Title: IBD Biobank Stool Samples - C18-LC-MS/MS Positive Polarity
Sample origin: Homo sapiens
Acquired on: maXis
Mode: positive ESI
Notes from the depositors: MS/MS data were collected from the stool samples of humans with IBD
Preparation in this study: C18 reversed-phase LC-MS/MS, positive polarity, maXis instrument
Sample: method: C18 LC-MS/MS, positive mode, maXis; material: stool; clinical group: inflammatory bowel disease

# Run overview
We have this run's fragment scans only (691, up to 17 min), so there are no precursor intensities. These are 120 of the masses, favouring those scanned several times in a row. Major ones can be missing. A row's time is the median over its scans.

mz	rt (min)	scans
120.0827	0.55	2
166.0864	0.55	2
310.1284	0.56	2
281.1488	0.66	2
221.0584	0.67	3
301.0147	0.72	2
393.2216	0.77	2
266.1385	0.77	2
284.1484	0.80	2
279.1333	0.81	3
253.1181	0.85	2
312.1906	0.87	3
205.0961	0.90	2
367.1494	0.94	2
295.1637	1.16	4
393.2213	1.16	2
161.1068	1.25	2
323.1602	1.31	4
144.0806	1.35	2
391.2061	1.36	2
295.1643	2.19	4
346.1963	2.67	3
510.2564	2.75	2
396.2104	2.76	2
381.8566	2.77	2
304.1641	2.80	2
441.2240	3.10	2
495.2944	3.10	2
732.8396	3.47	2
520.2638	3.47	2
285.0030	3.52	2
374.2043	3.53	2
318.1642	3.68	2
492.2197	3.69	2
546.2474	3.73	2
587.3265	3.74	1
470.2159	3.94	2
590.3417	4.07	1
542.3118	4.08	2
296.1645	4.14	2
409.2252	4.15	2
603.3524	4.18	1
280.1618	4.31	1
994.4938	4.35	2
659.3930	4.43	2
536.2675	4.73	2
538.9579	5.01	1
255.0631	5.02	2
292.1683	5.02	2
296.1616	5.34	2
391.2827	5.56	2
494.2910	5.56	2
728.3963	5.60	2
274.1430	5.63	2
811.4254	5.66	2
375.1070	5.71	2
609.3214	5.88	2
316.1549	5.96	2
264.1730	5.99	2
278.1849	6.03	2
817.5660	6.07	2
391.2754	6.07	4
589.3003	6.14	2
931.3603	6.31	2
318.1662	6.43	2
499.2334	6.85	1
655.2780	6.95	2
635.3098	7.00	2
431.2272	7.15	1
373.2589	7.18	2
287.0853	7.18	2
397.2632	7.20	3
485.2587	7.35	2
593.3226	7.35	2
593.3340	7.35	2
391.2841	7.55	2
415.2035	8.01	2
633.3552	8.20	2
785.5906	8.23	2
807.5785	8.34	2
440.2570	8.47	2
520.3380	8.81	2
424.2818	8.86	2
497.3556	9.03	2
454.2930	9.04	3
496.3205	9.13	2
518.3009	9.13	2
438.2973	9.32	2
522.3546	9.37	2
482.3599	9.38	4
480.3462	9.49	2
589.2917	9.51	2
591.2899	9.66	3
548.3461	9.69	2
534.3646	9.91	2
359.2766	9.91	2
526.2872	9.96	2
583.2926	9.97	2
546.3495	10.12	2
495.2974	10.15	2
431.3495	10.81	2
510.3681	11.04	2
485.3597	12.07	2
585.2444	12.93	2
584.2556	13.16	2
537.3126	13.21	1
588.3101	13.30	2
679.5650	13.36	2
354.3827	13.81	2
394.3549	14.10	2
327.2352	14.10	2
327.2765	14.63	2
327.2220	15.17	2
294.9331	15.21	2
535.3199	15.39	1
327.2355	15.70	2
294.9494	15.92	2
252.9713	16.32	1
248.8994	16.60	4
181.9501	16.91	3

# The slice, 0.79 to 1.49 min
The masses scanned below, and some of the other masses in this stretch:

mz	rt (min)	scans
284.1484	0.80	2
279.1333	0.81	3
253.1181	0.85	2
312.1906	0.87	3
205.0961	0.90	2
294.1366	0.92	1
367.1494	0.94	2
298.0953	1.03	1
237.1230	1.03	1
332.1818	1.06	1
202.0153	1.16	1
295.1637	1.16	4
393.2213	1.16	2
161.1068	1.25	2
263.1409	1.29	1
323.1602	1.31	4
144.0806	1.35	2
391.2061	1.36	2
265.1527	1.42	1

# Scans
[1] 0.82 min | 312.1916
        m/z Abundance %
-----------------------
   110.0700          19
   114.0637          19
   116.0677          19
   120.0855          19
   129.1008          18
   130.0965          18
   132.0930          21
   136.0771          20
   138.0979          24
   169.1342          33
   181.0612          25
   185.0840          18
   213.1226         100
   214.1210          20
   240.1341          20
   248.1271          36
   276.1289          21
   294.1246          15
[M+H]+ of C15H25N3O4; a weak lead is Val-pro-pro, CC(C)C(N)C(=O)N1CCCC1C(=O)N1CCCC1C(=O)O or something close to it. A better scan would help confirm this.
Peaks: m/z 110.0700 C5H8N3+; m/z 129.1008 C6H13N2O+ (loss of C9H13NO3); m/z 130.0965 C5H12N3O+ (loss of C10H14O3); m/z 132.0930 C10H12+•; m/z 181.0612 C8H9N2O3+ (loss of C7H17NO); m/z 213.1226 C10H17N2O3+ (loss of C5H9NO); m/z 214.1210 C14H16NO+; m/z 248.1271 C14H18NO3+

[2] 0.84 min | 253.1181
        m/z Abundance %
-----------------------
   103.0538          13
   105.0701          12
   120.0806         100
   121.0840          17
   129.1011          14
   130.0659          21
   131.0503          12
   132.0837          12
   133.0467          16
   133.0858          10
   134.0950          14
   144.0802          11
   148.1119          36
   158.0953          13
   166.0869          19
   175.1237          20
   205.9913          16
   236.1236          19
Best ion formula, uncertain: C12H17N2O4+.
Peaks: m/z 103.0538 C8H7+ (loss of C4H10N2O4); m/z 105.0701 C8H9+ (loss of C4H8N2O4); m/z 120.0806 C8H10N+ (loss of C4H7NO4); m/z 129.1011 C6H13N2O+ (loss of C6H4O3); m/z 133.0858 C6H13O3+ (loss of C6H4N2O); m/z 134.0950 C9H12N+ (loss of C3H5NO4); m/z 144.0802 C10H10N+ (loss of C2H7NO4); m/z 148.1119 C10H14N+ (loss of C2H3NO4); m/z 158.0953 C11H12N+ (loss of CH5NO4)

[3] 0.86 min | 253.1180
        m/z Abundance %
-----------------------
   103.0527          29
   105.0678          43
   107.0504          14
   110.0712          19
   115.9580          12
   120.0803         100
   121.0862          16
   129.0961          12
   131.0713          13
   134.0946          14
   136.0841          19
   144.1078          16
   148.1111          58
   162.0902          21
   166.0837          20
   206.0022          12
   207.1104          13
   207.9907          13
Likely formula C12H16N2O4 ([M+H]+, ion C12H17N2O4+).
Peaks: m/z 103.0527 C8H7+ (loss of C4H10N2O4); m/z 120.0803 C8H10N+ (loss of C4H7NO4); m/z 131.0713 C9H9N+•; m/z 134.0946 C9H12N+ (loss of C3H5NO4); m/z 148.1111 C10H14N+ (loss of C2H3NO4); m/z 162.0902 C10H12NO+ (loss of C2H5NO3); m/z 207.1104 C11H15N2O2+ (loss of CH2O2)

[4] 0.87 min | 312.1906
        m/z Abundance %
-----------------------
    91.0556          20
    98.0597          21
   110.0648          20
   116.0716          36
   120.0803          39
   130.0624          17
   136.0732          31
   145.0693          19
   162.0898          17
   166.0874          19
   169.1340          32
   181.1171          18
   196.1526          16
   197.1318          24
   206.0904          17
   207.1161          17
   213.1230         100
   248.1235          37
[M+H]+ of C15H25N3O4; a weak lead is Val-pro-pro, CC(C)C(N)C(=O)N1CCCC1C(=O)N1CCCC1C(=O)O or something close to it.

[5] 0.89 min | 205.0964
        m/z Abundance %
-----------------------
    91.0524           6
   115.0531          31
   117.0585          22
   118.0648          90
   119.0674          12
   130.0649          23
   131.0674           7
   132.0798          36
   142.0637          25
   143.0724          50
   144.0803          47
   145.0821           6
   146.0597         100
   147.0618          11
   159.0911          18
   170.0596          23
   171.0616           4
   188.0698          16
Neutral formula C11H12N2O2 ([M+H]+); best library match Tryptophan, SMILES NC(Cc1c[nH]c2ccccc12)C(=O)O. (Organoheterocyclic compounds / Indoles and derivatives).
Peaks: m/z 115.0531 C9H7+ (loss of C2H6N2O2); m/z 118.0648 C8H8N+ (*c1c[nH]c2ccccc12); m/z 130.0649 C9H8N+ indolylmethyl (quinolinium); m/z 132.0798 C9H10N+ (*Cc1c[nH]c2ccccc12); m/z 142.0637 C10H8N+ (loss of CH5NO2); m/z 143.0724 C10H9N+•; m/z 144.0803 C10H10N+ (loss of CH3NO2); m/z 146.0597 C9H8NO+ (loss of C2H5NO); m/z 159.0911 C10H11N2+ tryptophan immonium; m/z 170.0596 C11H8NO+ (loss of H2O + NH3); m/z 188.0698 C11H10NO2+ (loss of NH3)

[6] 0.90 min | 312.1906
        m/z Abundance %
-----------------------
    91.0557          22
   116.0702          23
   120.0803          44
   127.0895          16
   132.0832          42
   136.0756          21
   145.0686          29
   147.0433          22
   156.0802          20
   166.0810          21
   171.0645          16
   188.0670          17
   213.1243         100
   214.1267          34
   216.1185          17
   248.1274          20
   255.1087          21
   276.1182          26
Composition C15H26N3O4+; not identified further. A better scan would help confirm this.

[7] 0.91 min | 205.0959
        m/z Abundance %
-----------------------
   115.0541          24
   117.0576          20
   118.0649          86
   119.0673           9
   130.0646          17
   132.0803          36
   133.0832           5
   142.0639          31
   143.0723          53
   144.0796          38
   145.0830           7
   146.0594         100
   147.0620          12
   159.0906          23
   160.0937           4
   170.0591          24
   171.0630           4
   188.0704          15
[M+H]+, C11H12N2O2, NC(Cc1c[nH]c2ccccc12)C(=O)O, Tryptophan [level 2] A positional isomer or stereoisomer could give the same spectrum. Compound class: Organoheterocyclic compounds / Indoles and derivatives.
Peaks: m/z 115.0541 C9H7+ (loss of C2H6N2O2); m/z 117.0576 C8H7N+•; m/z 118.0649 C8H8N+ (*c1c[nH]c2ccccc12); m/z 130.0646 C9H8N+ indolylmethyl (quinolinium); m/z 132.0803 C9H10N+ (*Cc1c[nH]c2ccccc12); m/z 142.0639 C10H8N+ (loss of CH5NO2); m/z 143.0723 C10H9N+•; m/z 144.0796 C10H10N+ (loss of CH3NO2); m/z 146.0594 C9H8NO+ (loss of C2H5NO); m/z 159.0906 C10H11N2+ tryptophan immonium; m/z 170.0591 C11H8NO+ (loss of H2O + NH3); m/z 188.0704 C11H10NO2+ (loss of NH3)

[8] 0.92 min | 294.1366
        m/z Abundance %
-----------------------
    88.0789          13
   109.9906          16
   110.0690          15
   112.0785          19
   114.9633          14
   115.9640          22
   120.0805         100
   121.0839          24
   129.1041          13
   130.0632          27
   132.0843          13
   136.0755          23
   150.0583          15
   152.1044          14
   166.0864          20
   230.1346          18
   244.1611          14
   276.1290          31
Losses from the precursor: C6H10O5 to 132.0843. By mass alone: 136.0755 C8H10NO+, 120.0805 C8H10N+.

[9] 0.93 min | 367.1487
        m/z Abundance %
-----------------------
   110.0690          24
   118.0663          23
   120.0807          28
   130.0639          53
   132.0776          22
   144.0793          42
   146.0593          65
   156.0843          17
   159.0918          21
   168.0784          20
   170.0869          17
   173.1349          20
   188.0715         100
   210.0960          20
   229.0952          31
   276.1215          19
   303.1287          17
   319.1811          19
Composition C17H23N2O7+; not identified further.
Peaks: m/z 120.0807 C8H10N+; m/z 130.0639 C9H8N+; m/z 144.0793 C10H10N+; m/z 146.0593 C9H8NO+; m/z 159.0918 C10H11N2+; m/z 168.0784 C9H12O3+•; m/z 210.0960 C7H16NO6+ (loss of C10H7NO); m/z 229.0952 C13H13N2O2+ (loss of C4H10O5); m/z 276.1215 C15H18NO4+ (loss of C2H5NO3); m/z 303.1287 C13H21NO7+•

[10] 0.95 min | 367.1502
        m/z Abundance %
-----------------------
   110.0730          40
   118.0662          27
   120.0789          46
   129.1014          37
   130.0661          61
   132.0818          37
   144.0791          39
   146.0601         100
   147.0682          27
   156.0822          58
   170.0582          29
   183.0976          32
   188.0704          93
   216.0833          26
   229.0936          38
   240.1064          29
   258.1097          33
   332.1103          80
[M+H]+ of C17H22N2O7; best candidate, uncertain: 1-beta-D-Glucopyranosyl-L-tryptophan, NC(Cc1cn(C2OC(CO)C(O)C(O)C2O)c2ccccc12)C(=O)O.
Peaks: m/z 120.0789 C8H10N+; m/z 129.1014 C6H13N2O+; m/z 144.0791 C10H10N+; m/z 146.0601 C9H8NO+; m/z 147.0682 C9H9NO+•; m/z 170.0582 C11H8NO+ (loss of C6H15NO6); m/z 183.0976 C5H15N2O5+ (loss of C12H8O2); m/z 188.0704 C11H10NO2+ (loss of C6H13NO5); m/z 229.0936 C10H15NO5+•; m/z 240.1064 C8H18NO7+ (loss of C9H5N); m/z 258.1097 C15H16NO3+ (loss of C2H7NO4); m/z 332.1103 C17H18NO6+ (loss of H2O + NH3)
Ranked candidates for C17H22N2O7 [M+H]+: 1-beta-D-Glucopyranosyl-L-tryptophan, NC(Cc1cn(C2OC(CO)C(O)C(O)C2O)c2ccccc12)C(=O)O (55%); Tryptophan 2-C-mannoside, NC(Cc1c(C2OC(CO)C(O)C(O)C2O)[nH]c2ccccc12)C(=O)O (8%); NC(Cc1c[nH]c2ccccc12)C(=O)OC1C(O)OC(CO)C(O)C1O (6%); NC(Cc1c[nH]c2ccccc12)C(=O)OCC1OC(O)C(O)C(O)C1O (5%); other (26%)

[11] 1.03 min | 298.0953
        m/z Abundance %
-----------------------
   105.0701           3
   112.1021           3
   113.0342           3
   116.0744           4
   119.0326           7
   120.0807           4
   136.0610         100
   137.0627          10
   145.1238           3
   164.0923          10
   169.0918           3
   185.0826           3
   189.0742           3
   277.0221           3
Likely formula C11H15N5O3S ([M+H]+, ion C11H16N5O3S+).
Peaks: m/z 136.0610 C5H6N5+ (loss of C6H10O3S); m/z 164.0923 C7H10N5+ (loss of C4H6O3S)

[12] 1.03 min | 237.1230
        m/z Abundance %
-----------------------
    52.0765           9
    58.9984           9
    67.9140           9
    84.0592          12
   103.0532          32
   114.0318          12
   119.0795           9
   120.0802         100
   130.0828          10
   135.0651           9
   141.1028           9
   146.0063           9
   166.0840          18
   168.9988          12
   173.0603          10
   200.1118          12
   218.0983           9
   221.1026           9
Likely formula C12H16N2O3 ([M+H]+, ion C12H17N2O3+). A better scan would help confirm this.
Peaks: m/z 103.0532 C8H7+ (loss of C4H10N2O3); m/z 120.0802 C8H10N+ (loss of C4H7NO3)
Ranked candidates for C12H16N2O3 [M+H]+: beta-Ala-Phe, NCCC(=O)NC(Cc1ccccc1)C(=O)O (36%); Ala-phe, CC(N)C(=O)NC(Cc1ccccc1)C(=O)O (6%); other (58%)

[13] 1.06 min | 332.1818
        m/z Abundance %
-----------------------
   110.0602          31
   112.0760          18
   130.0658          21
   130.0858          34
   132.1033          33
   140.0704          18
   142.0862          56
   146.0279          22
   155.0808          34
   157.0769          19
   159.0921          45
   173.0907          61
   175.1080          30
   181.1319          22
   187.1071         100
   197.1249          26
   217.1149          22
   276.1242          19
By mass alone: 142.0862 C7H12NO2+, 140.0704 C7H10NO2+, 112.0760 C6H10NO+, 110.0602 C6H8NO+.

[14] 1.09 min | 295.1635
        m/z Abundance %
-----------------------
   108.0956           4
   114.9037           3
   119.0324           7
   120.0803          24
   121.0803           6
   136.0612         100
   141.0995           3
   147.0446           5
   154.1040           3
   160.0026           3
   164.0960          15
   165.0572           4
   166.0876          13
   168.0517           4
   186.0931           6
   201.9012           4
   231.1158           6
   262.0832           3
Best ion formula, uncertain: C15H23N2O4+. A better scan would help confirm this.
Peaks: m/z 119.0324 C4H7O4+ (loss of C11H16N2); m/z 120.0803 C8H10N+ (loss of C7H13NO4); m/z 136.0612 C7H8N2O+•

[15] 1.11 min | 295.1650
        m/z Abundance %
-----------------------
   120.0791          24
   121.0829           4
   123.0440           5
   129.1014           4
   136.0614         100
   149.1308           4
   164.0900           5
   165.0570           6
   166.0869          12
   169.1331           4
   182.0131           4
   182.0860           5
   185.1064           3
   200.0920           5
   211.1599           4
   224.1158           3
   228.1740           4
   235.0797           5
Likely formula C15H22N2O4 ([M+H]+, ion C15H23N2O4+). A better scan would help confirm this.
Peaks: m/z 120.0791 C8H10N+ (loss of C7H13NO4); m/z 123.0440 C7H7O2+ (loss of C8H16N2O2); m/z 129.1014 C6H13N2O+ (loss of C9H10O3); m/z 136.0614 C7H8N2O+•; m/z 164.0900 C6H14NO4+ (loss of C9H9N); m/z 169.1331 C9H17N2O+ (loss of C6H6O3); m/z 200.0920 C9H14NO4+ (loss of C6H9N)

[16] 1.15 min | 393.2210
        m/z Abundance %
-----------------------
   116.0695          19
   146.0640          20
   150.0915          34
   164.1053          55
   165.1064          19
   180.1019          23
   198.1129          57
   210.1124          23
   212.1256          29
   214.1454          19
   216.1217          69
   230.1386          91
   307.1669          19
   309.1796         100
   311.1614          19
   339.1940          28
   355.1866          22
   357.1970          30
Likely formula C17H32N2O8 ([M+H]+, ion C17H33N2O8+). Likely class: Carboxylic acids and derivatives. A better scan would help confirm this.
Peaks: m/z 116.0695 C5H10NO2+; m/z 150.0915 C9H12NO+; m/z 164.1053 C10H14NO+; m/z 180.1019 C10H14NO2+; m/z 198.1129 C10H16NO3+ (loss of C7H17NO5); m/z 210.1124 C11H16NO3+; m/z 212.1256 C11H18NO3+ (loss of C6H15NO5); m/z 214.1454 C14H18N2+•; m/z 216.1217 C10H18NO4+ (loss of C7H15NO4); m/z 230.1386 C11H20NO4+ (loss of C6H13NO4); m/z 309.1796 C16H25N2O4+

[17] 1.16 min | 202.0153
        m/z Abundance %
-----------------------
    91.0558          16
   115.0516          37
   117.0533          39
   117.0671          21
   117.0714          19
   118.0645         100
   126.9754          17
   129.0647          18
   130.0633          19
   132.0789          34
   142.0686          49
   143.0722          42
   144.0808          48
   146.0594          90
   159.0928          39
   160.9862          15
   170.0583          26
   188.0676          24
Not annotated.

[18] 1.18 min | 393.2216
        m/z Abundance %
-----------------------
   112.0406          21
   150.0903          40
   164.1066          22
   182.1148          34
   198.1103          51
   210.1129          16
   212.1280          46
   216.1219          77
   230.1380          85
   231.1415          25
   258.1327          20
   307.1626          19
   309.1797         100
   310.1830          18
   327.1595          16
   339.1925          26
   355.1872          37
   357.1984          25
Likely formula C17H32N2O8 ([M+H]+, ion C17H33N2O8+). Likely class: Carboxylic acids and derivatives.
Peaks: m/z 150.0903 C9H12NO+; m/z 164.1066 C10H14NO+; m/z 198.1103 C10H16NO3+ (loss of C7H17NO5); m/z 210.1129 C11H16NO3+; m/z 212.1280 C11H18NO3+ (loss of C6H15NO5); m/z 216.1219 C10H18NO4+ (loss of C7H15NO4); m/z 230.1380 C11H20NO4+ (loss of C6H13NO4); m/z 258.1327 C12H20NO5+ (loss of C5H13NO3); m/z 307.1626 C16H23N2O4+; m/z 309.1797 C16H25N2O4+; m/z 357.1984 C17H29N2O6+ (loss of 2 H2O)

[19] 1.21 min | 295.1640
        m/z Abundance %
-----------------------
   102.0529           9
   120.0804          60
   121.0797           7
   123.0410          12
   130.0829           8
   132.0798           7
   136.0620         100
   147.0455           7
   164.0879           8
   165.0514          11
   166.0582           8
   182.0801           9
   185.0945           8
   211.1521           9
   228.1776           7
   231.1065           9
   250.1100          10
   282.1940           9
Best ion formula, uncertain: C15H23N2O4+. A better scan would help confirm this.
Peaks: m/z 120.0804 C8H10N+ (loss of C7H13NO4); m/z 132.0798 C9H10N+ (loss of C6H13NO4); m/z 136.0620 C7H8N2O+•; m/z 182.0801 C9H12NO3+ (loss of C6H11NO); m/z 185.0945 C13H13O+

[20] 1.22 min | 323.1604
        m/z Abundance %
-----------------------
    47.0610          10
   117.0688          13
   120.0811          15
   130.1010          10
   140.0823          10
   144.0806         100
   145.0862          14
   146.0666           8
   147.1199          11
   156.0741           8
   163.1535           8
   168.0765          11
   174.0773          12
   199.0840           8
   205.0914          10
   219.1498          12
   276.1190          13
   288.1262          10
Losses from the precursor: C8H13NO5 to 120.0811. By mass alone: 144.0806 C10H10N+, 120.0811 C8H10N+, 117.0688 C9H9+.

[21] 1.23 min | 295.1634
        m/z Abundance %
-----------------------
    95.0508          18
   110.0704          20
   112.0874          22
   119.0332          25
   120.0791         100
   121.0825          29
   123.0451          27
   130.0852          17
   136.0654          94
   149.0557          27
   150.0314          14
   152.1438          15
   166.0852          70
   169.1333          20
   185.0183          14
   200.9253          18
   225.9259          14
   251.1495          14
Best ion formula, uncertain: C15H23N2O4+. A better scan would help confirm this.

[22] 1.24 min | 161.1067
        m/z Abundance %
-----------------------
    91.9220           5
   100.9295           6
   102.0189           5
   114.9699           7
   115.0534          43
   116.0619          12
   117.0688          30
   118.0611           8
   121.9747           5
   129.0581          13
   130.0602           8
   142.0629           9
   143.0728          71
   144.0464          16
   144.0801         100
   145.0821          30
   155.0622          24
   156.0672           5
Likely Tryptamine, NCCc1c[nH]c2ccccc12 (C10H12N2, [M+H]+). Likely class: Indoles and derivatives. A better scan would help confirm this.
Peaks: m/z 115.0534 C9H7+ (loss of CH6N2); m/z 116.0619 C9H8+•; m/z 117.0688 C9H9+ (loss of CH4N2); m/z 143.0728 C10H9N+•; m/z 144.0801 C10H10N+ (loss of NH3)
Ranked candidates for C10H12N2 [M+H]+: Tryptamine, NCCc1c[nH]c2ccccc12 (78%); other (22%)

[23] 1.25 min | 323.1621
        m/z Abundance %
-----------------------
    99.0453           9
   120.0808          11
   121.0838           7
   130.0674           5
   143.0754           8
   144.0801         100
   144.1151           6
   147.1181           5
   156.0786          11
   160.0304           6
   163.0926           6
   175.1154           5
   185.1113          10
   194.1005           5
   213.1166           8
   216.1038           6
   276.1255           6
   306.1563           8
By mass alone: 144.0801 C10H10N+, 120.0808 C8H10N+.

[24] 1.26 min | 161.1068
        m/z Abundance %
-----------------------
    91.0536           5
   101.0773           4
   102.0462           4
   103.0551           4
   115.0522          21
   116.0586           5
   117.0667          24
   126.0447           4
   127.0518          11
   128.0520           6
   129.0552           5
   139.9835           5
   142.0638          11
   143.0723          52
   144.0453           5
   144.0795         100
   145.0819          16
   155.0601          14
Likely Tryptamine, NCCc1c[nH]c2ccccc12 (C10H12N2, [M+H]+).
Peaks: m/z 91.0536 C7H7+ (loss of C3H6N2); m/z 143.0723 C10H9N+•; m/z 144.0795 C10H10N+ (loss of NH3)
Ranked candidates for C10H12N2 [M+H]+: Tryptamine, NCCc1c[nH]c2ccccc12 (81%); other (19%)

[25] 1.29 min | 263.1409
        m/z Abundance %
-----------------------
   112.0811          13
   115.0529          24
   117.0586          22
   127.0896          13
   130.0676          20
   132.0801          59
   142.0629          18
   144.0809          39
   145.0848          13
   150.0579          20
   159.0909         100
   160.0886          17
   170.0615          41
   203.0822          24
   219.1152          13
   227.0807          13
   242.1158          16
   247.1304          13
Tentative formulas, best first: C11H23N2O3S+ 0.09. By mass alone: 144.0809 C10H10N+.

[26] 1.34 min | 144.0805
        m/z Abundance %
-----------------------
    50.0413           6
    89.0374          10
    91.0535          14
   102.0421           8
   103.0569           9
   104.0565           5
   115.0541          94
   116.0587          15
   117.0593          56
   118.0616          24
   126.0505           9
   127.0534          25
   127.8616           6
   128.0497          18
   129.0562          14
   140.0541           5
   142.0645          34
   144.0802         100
Composition C10H10N+; not identified further. Likely class: Indoles and derivatives.
Peaks: m/z 89.0374 C7H5+ (loss of C3H5N); m/z 91.0535 C7H7+ (loss of C3H3N); m/z 115.0541 C9H7+ (loss of CH3N); m/z 127.0534 C10H7+ (loss of NH3); m/z 128.0497 C9H6N+ (loss of CH4); m/z 129.0562 C9H7N+•; m/z 144.0802 precursor

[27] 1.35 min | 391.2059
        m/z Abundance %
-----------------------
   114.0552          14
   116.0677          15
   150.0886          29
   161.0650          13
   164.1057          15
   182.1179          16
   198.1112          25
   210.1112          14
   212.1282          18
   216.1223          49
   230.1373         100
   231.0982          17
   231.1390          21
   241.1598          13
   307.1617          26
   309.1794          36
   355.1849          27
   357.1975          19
Likely formula C17H30N2O8 ([M+H]+, ion C17H31N2O8+). Likely class: Carboxylic acids and derivatives.
Peaks: m/z 114.0552 C5H8NO2+; m/z 164.1057 C10H14NO+; m/z 182.1179 C10H16NO2+; m/z 198.1112 C10H16NO3+ (loss of C7H15NO5); m/z 210.1112 C11H16NO3+ (loss of C6H15NO5); m/z 212.1282 C11H18NO3+ (loss of C6H13NO5); m/z 216.1223 C10H18NO4+ (loss of C7H13NO4); m/z 230.1373 C11H20NO4+ (loss of C6H11NO4); m/z 307.1617 C16H23N2O4+; m/z 309.1794 C16H25N2O4+; m/z 355.1849 C17H27N2O6+ (loss of 2 H2O)
Ranked candidates for C17H30N2O8 [M+H]+: CC(C)CC(NCC(=O)C(O)C(O)C(O)CO)C(=O)N1CCCC1C(=O)O (in silico) (12%); CCC(C)C(NCC(=O)C(O)C(O)C(O)CO)C(=O)N1CCCC1C(=O)O (in silico) (4%); other (84%)

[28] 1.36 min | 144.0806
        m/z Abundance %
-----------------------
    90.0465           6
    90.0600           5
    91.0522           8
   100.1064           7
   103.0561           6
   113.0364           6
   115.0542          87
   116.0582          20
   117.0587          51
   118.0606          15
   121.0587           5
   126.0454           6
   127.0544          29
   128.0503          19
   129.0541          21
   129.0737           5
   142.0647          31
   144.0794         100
Composition C10H10N+; not identified further. Possibly formed in the source.

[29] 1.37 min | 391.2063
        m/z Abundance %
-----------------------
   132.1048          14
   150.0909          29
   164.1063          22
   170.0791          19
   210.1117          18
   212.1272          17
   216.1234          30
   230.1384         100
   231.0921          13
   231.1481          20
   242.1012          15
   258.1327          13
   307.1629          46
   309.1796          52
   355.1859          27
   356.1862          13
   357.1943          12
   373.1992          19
Likely formula C17H30N2O8 ([M+H]+, ion C17H31N2O8+). Likely class: Carboxylic acids and derivatives.
Peaks: m/z 150.0909 C9H12NO+; m/z 164.1063 C10H14NO+; m/z 170.0791 C8H12NO3+; m/z 210.1117 C11H16NO3+ (loss of C6H15NO5); m/z 212.1272 C11H18NO3+ (loss of C6H13NO5); m/z 216.1234 C10H18NO4+ (loss of C7H13NO4); m/z 230.1384 C11H20NO4+ (loss of C6H11NO4); m/z 231.1481 C14H19N2O+; m/z 242.1012 C11H16NO5+ (loss of C6H15NO3); m/z 258.1327 C12H20NO5+ (loss of C5H11NO3); m/z 307.1629 C16H23N2O4+; m/z 309.1796 C16H25N2O4+; m/z 355.1859 C17H27N2O6+ (loss of 2 H2O)
Ranked candidates for C17H30N2O8 [M+H]+: CC(C)CC(NCC(=O)C(O)C(O)C(O)CO)C(=O)N1CCCC1C(=O)O (in silico) (12%); CCC(C)C(NCC(=O)C(O)C(O)C(O)CO)C(=O)N1CCCC1C(=O)O (in silico) (4%); other (84%)

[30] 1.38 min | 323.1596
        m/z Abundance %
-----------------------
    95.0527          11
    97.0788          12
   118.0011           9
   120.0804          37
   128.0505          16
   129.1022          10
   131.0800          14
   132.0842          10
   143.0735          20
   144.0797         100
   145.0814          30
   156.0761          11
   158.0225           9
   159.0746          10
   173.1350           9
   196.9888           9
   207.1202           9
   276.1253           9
Losses from the precursor: C8H13NO5 to 120.0804. By mass alone: 144.0797 C10H10N+, 131.0800 C5H11N2O2+, 129.1022 C6H13N2O+, 120.0804 C8H10N+.

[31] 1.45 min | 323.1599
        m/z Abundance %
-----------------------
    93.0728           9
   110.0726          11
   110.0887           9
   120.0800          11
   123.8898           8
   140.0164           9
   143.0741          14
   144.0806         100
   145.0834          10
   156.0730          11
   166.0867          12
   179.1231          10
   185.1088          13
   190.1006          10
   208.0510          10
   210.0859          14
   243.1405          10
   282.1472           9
Losses from the precursor: C8H13NO5 to 120.0800. By mass alone: 144.0806 C10H10N+, 120.0800 C8H10N+.

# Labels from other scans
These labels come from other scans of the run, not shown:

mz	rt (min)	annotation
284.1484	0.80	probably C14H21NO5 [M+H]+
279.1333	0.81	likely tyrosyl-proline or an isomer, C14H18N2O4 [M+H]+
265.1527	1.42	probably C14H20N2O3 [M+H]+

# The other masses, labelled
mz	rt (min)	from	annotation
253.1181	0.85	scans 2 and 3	probably C12H16N2O4 [M+H]+
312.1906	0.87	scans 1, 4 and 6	tentatively Val-pro-pro or an isomer, C15H25N3O4 [M+H]+
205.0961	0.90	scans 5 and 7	putatively Tryptophan, C11H12N2O2 [M+H]+
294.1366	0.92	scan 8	unknown
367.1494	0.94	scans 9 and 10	tentatively 1-beta-D-Glucopyranosyl-L-tryptophan, C17H22N2O7 [M+H]+
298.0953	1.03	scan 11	probably C11H15N5O3S [M+H]+
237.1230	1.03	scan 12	probably C12H16N2O3 [M+H]+
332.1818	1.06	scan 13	unknown
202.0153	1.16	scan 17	unknown
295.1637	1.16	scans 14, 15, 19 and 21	probably C15H22N2O4 [M+H]+
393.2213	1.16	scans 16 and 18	probably C17H32N2O8 [M+H]+
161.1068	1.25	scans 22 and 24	likely Tryptamine, C10H12N2 [M+H]+
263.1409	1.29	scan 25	unknown
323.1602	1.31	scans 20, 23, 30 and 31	unknown
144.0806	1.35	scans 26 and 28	C10H10N+
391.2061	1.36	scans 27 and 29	probably C17H30N2O8 [M+H]+